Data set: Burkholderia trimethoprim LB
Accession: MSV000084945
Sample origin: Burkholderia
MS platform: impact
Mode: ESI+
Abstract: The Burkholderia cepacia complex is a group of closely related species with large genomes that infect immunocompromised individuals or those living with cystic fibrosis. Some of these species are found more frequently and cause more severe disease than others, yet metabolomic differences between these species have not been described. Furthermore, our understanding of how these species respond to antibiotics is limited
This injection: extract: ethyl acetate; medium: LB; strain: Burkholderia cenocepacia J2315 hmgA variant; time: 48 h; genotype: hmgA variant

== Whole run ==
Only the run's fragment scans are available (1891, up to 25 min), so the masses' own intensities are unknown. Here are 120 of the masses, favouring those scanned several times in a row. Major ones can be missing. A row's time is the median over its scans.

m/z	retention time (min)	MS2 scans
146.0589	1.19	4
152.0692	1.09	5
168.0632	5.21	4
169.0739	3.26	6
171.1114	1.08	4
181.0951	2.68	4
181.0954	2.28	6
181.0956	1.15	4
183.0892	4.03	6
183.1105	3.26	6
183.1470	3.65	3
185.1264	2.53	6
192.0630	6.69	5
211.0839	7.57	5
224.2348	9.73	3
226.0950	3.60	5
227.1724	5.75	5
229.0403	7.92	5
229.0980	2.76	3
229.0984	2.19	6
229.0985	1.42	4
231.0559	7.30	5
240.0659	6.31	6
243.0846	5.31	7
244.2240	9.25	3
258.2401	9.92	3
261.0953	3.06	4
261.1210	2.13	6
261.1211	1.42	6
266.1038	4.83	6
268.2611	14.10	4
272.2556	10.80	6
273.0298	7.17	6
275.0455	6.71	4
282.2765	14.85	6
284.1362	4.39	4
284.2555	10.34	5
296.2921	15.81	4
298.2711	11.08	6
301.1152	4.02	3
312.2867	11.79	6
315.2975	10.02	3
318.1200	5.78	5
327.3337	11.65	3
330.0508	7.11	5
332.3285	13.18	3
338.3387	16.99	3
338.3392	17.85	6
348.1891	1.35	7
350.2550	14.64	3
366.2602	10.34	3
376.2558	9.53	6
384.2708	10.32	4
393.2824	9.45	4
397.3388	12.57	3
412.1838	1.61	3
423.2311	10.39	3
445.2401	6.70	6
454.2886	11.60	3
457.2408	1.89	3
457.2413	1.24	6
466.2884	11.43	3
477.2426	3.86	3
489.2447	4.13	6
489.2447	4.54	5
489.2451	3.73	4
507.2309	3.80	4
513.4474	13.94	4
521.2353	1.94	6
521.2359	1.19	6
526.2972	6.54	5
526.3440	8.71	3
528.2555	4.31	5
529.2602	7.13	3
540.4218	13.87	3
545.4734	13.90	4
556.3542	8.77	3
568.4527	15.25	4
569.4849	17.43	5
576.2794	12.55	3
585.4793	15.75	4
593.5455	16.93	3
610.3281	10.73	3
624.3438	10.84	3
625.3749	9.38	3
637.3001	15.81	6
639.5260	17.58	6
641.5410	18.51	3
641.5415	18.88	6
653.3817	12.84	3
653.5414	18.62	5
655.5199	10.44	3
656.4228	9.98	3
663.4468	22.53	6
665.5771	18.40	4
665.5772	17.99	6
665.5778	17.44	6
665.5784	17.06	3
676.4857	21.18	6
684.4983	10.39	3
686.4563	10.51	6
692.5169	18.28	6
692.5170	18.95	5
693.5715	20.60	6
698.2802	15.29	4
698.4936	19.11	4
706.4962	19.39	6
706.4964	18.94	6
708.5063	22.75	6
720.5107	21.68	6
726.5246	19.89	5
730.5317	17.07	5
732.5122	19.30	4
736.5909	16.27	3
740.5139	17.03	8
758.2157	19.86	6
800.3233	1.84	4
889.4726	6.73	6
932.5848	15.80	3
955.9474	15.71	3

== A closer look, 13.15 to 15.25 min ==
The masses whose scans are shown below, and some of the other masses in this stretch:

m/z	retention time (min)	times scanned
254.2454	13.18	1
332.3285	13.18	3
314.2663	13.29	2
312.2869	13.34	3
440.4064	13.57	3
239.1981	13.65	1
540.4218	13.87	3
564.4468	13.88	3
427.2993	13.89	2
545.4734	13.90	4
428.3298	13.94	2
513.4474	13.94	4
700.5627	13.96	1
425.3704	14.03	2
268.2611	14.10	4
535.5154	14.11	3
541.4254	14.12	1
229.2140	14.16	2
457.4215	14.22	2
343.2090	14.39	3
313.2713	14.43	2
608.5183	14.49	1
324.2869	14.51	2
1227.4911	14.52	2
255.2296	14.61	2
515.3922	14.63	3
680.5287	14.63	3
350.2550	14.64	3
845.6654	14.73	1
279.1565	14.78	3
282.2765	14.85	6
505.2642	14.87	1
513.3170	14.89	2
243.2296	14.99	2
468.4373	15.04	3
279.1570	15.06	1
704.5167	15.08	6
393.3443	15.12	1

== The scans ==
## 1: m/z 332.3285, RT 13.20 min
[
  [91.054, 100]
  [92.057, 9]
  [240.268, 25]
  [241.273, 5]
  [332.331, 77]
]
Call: Benzyl-dimethyl-tetradecylammonium, CCCCCCCCCCCCCC[N+](C)(C)Cc1ccccc1 or a close isomer (C23H42N, [M]+). Confidence 0.94. Likely class: Benzene and substituted derivatives.
Assigned peaks: 332.331 C23H42N+ (precursor); 240.268 C16H34N+ (C7H8 lost); 91.054 C7H7+

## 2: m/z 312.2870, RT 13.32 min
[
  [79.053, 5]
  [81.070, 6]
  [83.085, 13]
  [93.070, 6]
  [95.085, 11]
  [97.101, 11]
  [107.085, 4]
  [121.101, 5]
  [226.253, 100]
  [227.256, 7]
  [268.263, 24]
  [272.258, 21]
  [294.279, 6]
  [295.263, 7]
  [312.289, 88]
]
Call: Composition C19H38NO2+; not identified further. Confidence 1.00.
Assigned peaks: 312.289 C19H38NO2+ (precursor); 295.263 C19H35O2+ (NH3 lost); 294.279 C19H36NO+ (H2O lost); 272.258 C16H34NO2+ (C3H4 lost); 268.263 C17H34NO+ (C2H4O lost); 226.253 C15H32N+ (C4H6O2 lost); 121.101 C9H13+; 107.085 C8H11+; 97.101 C7H13+; 95.085 C7H11+; 93.070 C7H9+; 83.085 C6H11+; 81.070 C6H9+; 79.053 C6H7+

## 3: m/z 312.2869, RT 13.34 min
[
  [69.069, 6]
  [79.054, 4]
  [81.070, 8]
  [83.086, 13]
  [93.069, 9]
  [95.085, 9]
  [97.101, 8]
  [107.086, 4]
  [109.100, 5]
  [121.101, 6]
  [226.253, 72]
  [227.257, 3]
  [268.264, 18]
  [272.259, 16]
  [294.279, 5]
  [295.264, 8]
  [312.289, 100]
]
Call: Composition C19H38NO2+; not identified further. Confidence 1.00.
Assigned peaks: 312.289 C19H38NO2+ (precursor); 295.264 C19H35O2+ (NH3 lost); 294.279 C19H36NO+ (H2O lost); 272.259 C16H34NO2+ (C3H4 lost); 268.264 C17H34NO+ (C2H4O lost); 226.253 C15H32N+ (C4H6O2 lost); 121.101 C9H13+; 109.100 C8H13+; 107.086 C8H11+; 97.101 C7H13+; 95.085 C7H11+; 93.069 C7H9+; 83.086 C6H11+; 81.070 C6H9+; 79.054 C6H7+; 69.069 C5H9+

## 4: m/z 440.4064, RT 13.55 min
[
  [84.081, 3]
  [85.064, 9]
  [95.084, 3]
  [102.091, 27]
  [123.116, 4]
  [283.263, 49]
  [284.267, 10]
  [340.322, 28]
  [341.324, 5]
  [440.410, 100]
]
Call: C27H54NO3+; most likely C27H53NO3 as [M+H]+. No structure assigned. Confidence 0.94. Likely class: Fatty Acyls.
Assigned peaks: 440.410 C27H54NO3+ (precursor); 283.263 C18H35O2+ (C9H19NO lost); 123.116 C9H15+; 102.091 C5H12NO+; 85.064 C5H9O+; 84.081 C5H10N+
Ranked candidates for C27H53NO3 [M+H]+: CCCCCCCCCCCCCCCC(=O)OCCN1C(C)(C)CC(O)CC1(C)C (in silico) 0.21; other 0.79

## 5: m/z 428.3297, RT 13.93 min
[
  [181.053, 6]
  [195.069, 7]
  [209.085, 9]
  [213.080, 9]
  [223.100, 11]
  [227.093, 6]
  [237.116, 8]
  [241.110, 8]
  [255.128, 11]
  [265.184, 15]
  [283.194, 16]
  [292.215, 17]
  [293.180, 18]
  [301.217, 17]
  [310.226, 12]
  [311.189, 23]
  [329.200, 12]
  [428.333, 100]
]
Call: No formula scored well. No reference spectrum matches.

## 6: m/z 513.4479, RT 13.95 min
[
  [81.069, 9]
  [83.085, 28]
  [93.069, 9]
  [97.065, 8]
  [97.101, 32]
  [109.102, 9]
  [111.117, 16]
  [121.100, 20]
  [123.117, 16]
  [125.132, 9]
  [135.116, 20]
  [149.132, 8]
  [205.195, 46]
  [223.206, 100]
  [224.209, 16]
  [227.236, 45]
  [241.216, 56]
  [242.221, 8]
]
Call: Ranked ion formulas (unconfirmed): C31H61O5+ 0.63. If right, neutral C31H60O5, [M+H]+. Assuming C31H61O5+: peaks explained: 241.216 C15H29O2+, 227.236 C15H31O+, 223.206 C15H27O+, 205.195 C15H25+, 149.132 C11H17+, 135.116 C10H15+, 125.132 C9H17+, 123.117 C9H15+, 121.100 C9H13+, 111.117 C8H15+, 109.102 C8H13+, 97.101 C7H13+, 97.065 C6H9O+, 93.069 C7H9+, 83.085 C6H11+, 81.069 C6H9+. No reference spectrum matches.

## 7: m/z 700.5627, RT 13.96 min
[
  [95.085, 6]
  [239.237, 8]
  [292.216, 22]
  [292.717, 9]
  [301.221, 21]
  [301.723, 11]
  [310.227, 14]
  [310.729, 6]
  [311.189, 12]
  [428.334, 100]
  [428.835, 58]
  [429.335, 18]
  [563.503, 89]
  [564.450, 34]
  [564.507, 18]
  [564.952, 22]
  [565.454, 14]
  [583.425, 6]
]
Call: Small ions: 95.085 C7H11+. No formula scored well. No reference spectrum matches.

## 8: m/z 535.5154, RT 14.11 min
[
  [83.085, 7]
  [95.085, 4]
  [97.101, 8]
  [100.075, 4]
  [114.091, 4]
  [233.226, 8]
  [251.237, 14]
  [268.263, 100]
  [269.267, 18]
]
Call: Composition C34H67N2O2+; not identified further. Confidence 0.94. Likely class: Fatty Acyls.
Assigned peaks: 268.263 C17H34NO+; 251.237 C17H31O+; 233.226 C17H29+; 114.091 C6H12NO+; 100.075 C5H10NO+; 97.101 C7H13+; 95.085 C7H11+; 83.085 C6H11+

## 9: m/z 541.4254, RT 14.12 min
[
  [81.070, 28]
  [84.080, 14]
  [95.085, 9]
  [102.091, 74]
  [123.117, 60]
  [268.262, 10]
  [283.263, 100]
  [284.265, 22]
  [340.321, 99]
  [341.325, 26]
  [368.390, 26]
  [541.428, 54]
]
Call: C31H58NO6+; most likely C31H57NO6 as [M+H]+. No structure assigned. What was isolated is the M+1 isotope of that ion. Confidence 0.76.

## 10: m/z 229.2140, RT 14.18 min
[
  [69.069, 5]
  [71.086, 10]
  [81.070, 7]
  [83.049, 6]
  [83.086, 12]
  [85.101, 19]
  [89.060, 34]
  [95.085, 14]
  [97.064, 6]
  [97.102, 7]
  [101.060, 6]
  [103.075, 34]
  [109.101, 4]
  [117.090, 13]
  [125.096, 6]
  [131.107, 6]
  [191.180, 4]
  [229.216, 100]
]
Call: Composition C14H29O2+; not identified further. Confidence 1.00. Likely class: Fatty Acyls.
Assigned peaks: 229.216 C14H29O2+ (precursor); 131.107 C7H15O2+ (C7H14 lost); 125.096 C8H13O+; 117.090 C6H13O2+ (C8H16 lost); 109.101 C8H13+; 103.075 C5H11O2+ (C9H18 lost); 101.060 C5H9O2+ (C9H20 lost); 97.102 C7H13+ (C7H16O2 lost); 97.064 C6H9O+; 95.085 C7H11+; 85.101 C6H13+ (C8H16O2 lost); 83.086 C6H11+ (C8H18O2 lost); 83.049 C5H7O+; 81.070 C6H9+; 71.086 C5H11+ (C9H18O2 lost); 69.069 C5H9+ (C9H20O2 lost)

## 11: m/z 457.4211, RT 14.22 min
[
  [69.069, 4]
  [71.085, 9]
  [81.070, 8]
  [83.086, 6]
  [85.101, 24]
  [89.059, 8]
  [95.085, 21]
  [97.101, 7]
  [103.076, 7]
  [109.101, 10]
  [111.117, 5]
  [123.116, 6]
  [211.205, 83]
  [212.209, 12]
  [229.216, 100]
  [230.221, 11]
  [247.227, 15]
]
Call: Composition C28H57O4+; not identified further. Confidence 0.99.
Assigned peaks: 247.227 C14H31O3+; 229.216 C14H29O2+; 211.205 C14H27O+; 123.116 C9H15+; 111.117 C8H15+; 109.101 C8H13+; 103.076 C5H11O2+; 97.101 C7H13+; 95.085 C7H11+; 85.101 C6H13+; 83.086 C6H11+; 81.070 C6H9+; 71.085 C5H11+; 69.069 C5H9+

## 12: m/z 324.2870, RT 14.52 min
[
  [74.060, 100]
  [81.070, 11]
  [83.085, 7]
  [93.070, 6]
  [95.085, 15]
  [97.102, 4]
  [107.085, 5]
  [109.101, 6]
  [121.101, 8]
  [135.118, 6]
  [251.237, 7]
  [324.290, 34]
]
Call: A weak lead: NAE 18:2, C20H37NO2, [M+H]+. Confidence 0.58.
Assigned peaks: 324.290 C20H38NO2+ (precursor); 251.237 C17H31O+ (C3H7NO lost); 121.101 C9H13+; 109.101 C8H13+; 107.085 C8H11+; 97.102 C7H13+; 95.085 C7H11+; 93.070 C7H9+; 83.085 C6H11+; 81.070 C6H9+; 74.060 C3H8NO+

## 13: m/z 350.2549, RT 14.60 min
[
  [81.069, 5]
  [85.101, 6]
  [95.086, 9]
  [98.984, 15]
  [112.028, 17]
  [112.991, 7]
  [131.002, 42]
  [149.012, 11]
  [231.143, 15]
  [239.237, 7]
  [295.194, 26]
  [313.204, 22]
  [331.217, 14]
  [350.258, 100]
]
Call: Small ions: 95.086 C7H11+, 85.101 C6H13+, 81.069 C6H9+. No formula scored well. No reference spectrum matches.

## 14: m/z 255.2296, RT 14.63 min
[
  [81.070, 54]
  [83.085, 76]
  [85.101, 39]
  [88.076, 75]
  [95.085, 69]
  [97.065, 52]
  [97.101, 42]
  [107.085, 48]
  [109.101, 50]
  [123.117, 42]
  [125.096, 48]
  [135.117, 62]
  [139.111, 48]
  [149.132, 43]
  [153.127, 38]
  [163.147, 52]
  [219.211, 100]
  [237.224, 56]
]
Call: C16H31O2+; most likely C16H30O2 as [M+H]+. No structure assigned. Confidence 0.81.
Assigned peaks: 219.211 C16H27+ (2 H2O lost); 153.127 C10H17O+ (C6H14O lost); 139.111 C9H15O+ (C7H16O lost); 135.117 C10H15+; 125.096 C8H13O+ (C8H18O lost); 123.117 C9H15+ (C7H16O2 lost); 109.101 C8H13+ (C8H18O2 lost); 107.085 C8H11+; 97.101 C7H13+ (C9H18O2 lost); 97.065 C6H9O+ (C10H22O lost); 95.085 C7H11+ (C9H20O2 lost); 85.101 C6H13+ (C10H18O2 lost); 83.085 C6H11+ (C10H20O2 lost); 81.070 C6H9+ (C10H22O2 lost)
Ranked candidates for C16H30O2 [M+H]+: 5-hexadecanolide, CCCCCCCCCCCC1CCCC(=O)O1 0.08; 5-Dodecyldihydro-2(3H)-furanone, CCCCCCCCCCCCC1CCC(=O)O1 0.04; 6-isopentyl-9-methyl-5-decenoic acid, CC(C)CCC(=CCCCC(=O)O)CCC(C)C 0.03; other 0.85

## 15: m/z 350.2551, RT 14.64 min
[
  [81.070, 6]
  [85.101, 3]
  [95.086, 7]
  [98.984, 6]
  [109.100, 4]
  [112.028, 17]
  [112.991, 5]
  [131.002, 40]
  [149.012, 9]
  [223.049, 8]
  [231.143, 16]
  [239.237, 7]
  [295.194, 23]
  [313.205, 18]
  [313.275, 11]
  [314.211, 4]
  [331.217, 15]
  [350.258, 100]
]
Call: Small ions: 95.086 C7H11+, 85.101 C6H13+, 81.070 C6H9+. No formula scored well. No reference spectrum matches.

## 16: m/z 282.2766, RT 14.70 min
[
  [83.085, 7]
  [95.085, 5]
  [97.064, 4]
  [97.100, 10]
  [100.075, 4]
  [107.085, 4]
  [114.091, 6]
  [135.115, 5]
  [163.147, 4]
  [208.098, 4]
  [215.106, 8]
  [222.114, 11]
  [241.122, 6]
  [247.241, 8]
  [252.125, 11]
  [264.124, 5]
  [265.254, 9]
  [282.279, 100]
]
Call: C18H36NO+; most likely C18H35NO as [M+H]+. No structure assigned.

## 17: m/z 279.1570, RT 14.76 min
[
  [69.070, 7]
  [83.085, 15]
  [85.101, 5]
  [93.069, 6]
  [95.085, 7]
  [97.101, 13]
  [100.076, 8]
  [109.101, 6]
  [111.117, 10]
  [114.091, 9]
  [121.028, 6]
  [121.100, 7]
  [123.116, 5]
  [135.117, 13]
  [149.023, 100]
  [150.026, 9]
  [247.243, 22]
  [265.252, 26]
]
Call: Tentatively Dibutyl phthalate, CCCCOC(=O)c1ccccc1C(=O)OCCCC or a related isomer (C16H22O4, [M+H]+). Confidence 0.55. Likely class: Benzene and substituted derivatives.
Assigned peaks: 149.023 C8H5O3+ (C8H18O lost); 135.117 C10H15+ (C6H8O4 lost); 123.116 C9H15+ (C7H8O4 lost); 121.028 C7H5O2+ (C9H18O2 lost); 111.117 C8H15+ (C8H8O4 lost); 109.101 C8H13+ (C8H10O4 lost); 97.101 C7H13+ (C9H10O4 lost); 95.085 C7H11+ (C9H12O4 lost); 93.069 C7H9+ (C9H14O4 lost); 85.101 C6H13+ (C10H10O4 lost); 83.085 C6H11+ (C10H12O4 lost); 69.070 C5H9+
Ranked candidates for C16H22O4 [M+H]+: Dibutyl phthalate, CCCCOC(=O)c1ccccc1C(=O)OCCCC 0.23; Diisobutyl phthalate, CC(C)COC(=O)c1ccccc1C(=O)OCC(C)C 0.05; 2-O-butan-2-yl 1-O-butyl benzene-1,2-dicarboxylate, CCCCOC(=O)c1ccccc1C(=O)OC(C)CC 0.04; Octyl hydrogen phthalate, CCCCCCCCOC(=O)c1ccccc1C(=O)O 0.03; other 0.65

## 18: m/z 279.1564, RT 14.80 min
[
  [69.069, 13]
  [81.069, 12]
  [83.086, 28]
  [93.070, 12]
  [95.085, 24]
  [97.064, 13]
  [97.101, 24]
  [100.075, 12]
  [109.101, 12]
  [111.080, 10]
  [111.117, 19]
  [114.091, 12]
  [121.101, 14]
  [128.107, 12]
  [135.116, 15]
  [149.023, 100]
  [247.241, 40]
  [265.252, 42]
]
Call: C16H23O4+; most likely C16H22O4 as [M+H]+. No structure assigned. Confidence 1.00. Likely class: Benzene and substituted derivatives.
Assigned peaks: 149.023 C8H5O3+ (C8H18O lost); 135.116 C10H15+ (C6H8O4 lost); 121.101 C9H13+ (C7H10O4 lost); 111.117 C8H15+ (C8H8O4 lost); 111.080 C7H11O+ (C9H12O3 lost); 109.101 C8H13+ (C8H10O4 lost); 97.101 C7H13+ (C9H10O4 lost); 97.064 C6H9O+ (C10H14O3 lost); 95.085 C7H11+ (C9H12O4 lost); 93.070 C7H9+ (C9H14O4 lost); 83.086 C6H11+ (C10H12O4 lost); 81.069 C6H9+ (C10H14O4 lost); 69.069 C5H9+

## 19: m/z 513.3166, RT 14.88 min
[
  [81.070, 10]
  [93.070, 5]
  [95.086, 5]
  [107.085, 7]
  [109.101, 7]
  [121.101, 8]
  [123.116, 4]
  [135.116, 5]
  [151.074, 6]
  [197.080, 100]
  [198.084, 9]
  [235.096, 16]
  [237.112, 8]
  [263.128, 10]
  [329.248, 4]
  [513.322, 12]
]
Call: Level 4: C31H45O6+.
Assigned peaks: 513.322 C31H45O6+ (precursor); 329.248 C22H33O2+ (C9H12O4 lost); 263.128 C15H19O4+; 237.112 C13H17O4+; 235.096 C13H15O4+; 197.080 C10H13O4+; 151.074 C9H11O2+; 135.116 C10H15+; 123.116 C9H15+; 121.101 C9H13+; 109.101 C8H13+; 107.085 C8H11+; 95.086 C7H11+; 93.070 C7H9+; 81.070 C6H9+

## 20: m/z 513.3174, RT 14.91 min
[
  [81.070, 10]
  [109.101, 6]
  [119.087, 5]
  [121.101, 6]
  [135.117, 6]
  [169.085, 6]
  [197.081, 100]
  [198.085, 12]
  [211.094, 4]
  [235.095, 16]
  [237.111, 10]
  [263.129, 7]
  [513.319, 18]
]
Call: Small ions: 121.101 C9H13+, 109.101 C8H13+, 81.070 C6H9+. No formula scored well. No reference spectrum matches.

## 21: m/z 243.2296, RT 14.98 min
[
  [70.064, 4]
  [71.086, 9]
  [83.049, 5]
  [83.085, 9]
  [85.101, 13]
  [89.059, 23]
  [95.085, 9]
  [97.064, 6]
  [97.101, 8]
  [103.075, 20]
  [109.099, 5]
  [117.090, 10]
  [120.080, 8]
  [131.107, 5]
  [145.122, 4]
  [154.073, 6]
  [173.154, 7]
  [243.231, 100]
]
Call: Small ions: 145.122 C8H17O2+, 103.075 C5H11O2+, 83.085 C6H11+. No formula scored well. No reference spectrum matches.

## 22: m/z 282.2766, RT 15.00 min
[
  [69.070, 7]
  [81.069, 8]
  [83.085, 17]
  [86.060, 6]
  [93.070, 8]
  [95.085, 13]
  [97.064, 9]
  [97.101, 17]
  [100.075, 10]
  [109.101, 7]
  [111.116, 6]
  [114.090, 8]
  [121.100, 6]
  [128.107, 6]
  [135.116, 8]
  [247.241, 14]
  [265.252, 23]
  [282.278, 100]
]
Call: C18H36NO+; most likely C18H35NO as [M+H]+. No structure assigned. Confidence 0.75. Likely class: Fatty Acyls.
Assigned peaks: 282.278 C18H36NO+ (precursor); 265.252 C18H33O+ (NH3 lost); 247.241 C18H31+ (H2O + NH3 lost); 135.116 C10H15+; 128.107 C7H14NO+ (C11H22 lost); 121.100 C9H13+; 114.090 C6H12NO+ (C12H24 lost); 111.116 C8H15+ (C10H21NO lost); 109.101 C8H13+ (C10H23NO lost); 100.075 C5H10NO+ (C13H26 lost); 97.101 C7H13+ (C11H23NO lost); 97.064 C6H9O+ (C12H27N lost); 95.085 C7H11+ (C11H25NO lost); 93.070 C7H9+; 86.060 C4H8NO+ (C14H28 lost); 83.085 C6H11+ (C12H25NO lost); 81.069 C6H9+; 69.070 C5H9+

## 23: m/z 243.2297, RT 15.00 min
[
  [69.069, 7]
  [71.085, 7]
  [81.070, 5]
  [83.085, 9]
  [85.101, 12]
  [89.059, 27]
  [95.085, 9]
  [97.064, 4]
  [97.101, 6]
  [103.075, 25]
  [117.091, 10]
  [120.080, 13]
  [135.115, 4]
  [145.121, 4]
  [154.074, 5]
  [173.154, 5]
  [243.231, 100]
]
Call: Small ions: 103.075 C5H11O2+, 89.059 C4H9O2+, 83.085 C6H11+, 71.085 C5H11+, 69.069 C5H9+. Commonly read as 89.059 (polyethylene glycol unit), though other structures fit. No formula scored well. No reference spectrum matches.

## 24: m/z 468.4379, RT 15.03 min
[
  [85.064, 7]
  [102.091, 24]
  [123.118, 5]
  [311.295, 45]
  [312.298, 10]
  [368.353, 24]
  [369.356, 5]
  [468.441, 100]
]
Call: Composition C29H58NO3+; not identified further.

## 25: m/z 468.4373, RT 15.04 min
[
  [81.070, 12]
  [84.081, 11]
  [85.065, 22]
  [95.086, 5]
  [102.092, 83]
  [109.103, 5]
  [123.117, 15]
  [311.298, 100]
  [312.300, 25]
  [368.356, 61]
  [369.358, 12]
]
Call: Small ions: 123.117 C9H15+, 85.065 C5H9O+, 81.070 C6H9+. No formula scored well. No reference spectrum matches.

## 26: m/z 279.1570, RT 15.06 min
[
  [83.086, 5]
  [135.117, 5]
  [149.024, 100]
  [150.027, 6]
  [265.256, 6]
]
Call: C16H23O4+; most likely C16H22O4 as [M+H]+. No structure assigned.

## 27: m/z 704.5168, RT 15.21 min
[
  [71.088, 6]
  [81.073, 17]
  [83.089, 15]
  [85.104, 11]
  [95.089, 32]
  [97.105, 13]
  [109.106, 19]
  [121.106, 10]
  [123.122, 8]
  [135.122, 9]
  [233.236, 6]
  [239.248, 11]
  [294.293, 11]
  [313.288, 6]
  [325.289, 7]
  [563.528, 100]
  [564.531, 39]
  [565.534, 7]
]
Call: Composition C38H75NO8P+; not identified further.

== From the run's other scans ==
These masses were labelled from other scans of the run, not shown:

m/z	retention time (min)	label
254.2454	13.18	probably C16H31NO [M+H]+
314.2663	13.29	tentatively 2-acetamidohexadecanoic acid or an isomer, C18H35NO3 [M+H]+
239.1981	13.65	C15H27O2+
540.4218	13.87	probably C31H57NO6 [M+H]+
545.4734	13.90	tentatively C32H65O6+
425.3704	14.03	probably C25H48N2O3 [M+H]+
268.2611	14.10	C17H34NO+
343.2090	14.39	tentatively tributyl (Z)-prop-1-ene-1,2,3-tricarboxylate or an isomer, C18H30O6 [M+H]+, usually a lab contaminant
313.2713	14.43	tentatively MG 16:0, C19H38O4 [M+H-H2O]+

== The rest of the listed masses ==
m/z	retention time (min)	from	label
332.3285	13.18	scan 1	Benzyl-dimethyl-tetradecylammonium or an isomer, C23H42N [M]+, usually a lab contaminant
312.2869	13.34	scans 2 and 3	C19H38NO2+
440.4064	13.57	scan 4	probably C27H53NO3 [M+H]+
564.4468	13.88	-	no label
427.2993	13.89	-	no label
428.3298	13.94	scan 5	no label
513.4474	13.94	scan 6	no label
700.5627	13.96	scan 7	no label
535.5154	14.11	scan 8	C34H67N2O2+
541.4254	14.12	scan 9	perhaps an isotope peak of C31H58NO6+
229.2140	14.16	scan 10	C14H29O2+
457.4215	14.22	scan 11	C28H57O4+
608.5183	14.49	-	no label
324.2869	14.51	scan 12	tentatively NAE 18:2, C20H37NO2 [M+H]+
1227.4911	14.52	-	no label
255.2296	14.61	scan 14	probably C16H30O2 [M+H]+
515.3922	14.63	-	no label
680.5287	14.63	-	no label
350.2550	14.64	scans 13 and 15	no label
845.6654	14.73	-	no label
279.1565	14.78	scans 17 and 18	tentatively Dibutyl phthalate or an isomer, C16H22O4 [M+H]+, usually a lab contaminant
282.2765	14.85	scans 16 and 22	probably C18H35NO [M+H]+
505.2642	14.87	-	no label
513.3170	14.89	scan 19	C31H45O6+
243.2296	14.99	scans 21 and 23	no label
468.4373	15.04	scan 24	probably C29H58NO3+
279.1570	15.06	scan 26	probably C16H22O4 [M+H]+
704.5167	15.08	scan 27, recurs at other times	probably C38H75NO8P+ (perhaps background, or a peak's tail)
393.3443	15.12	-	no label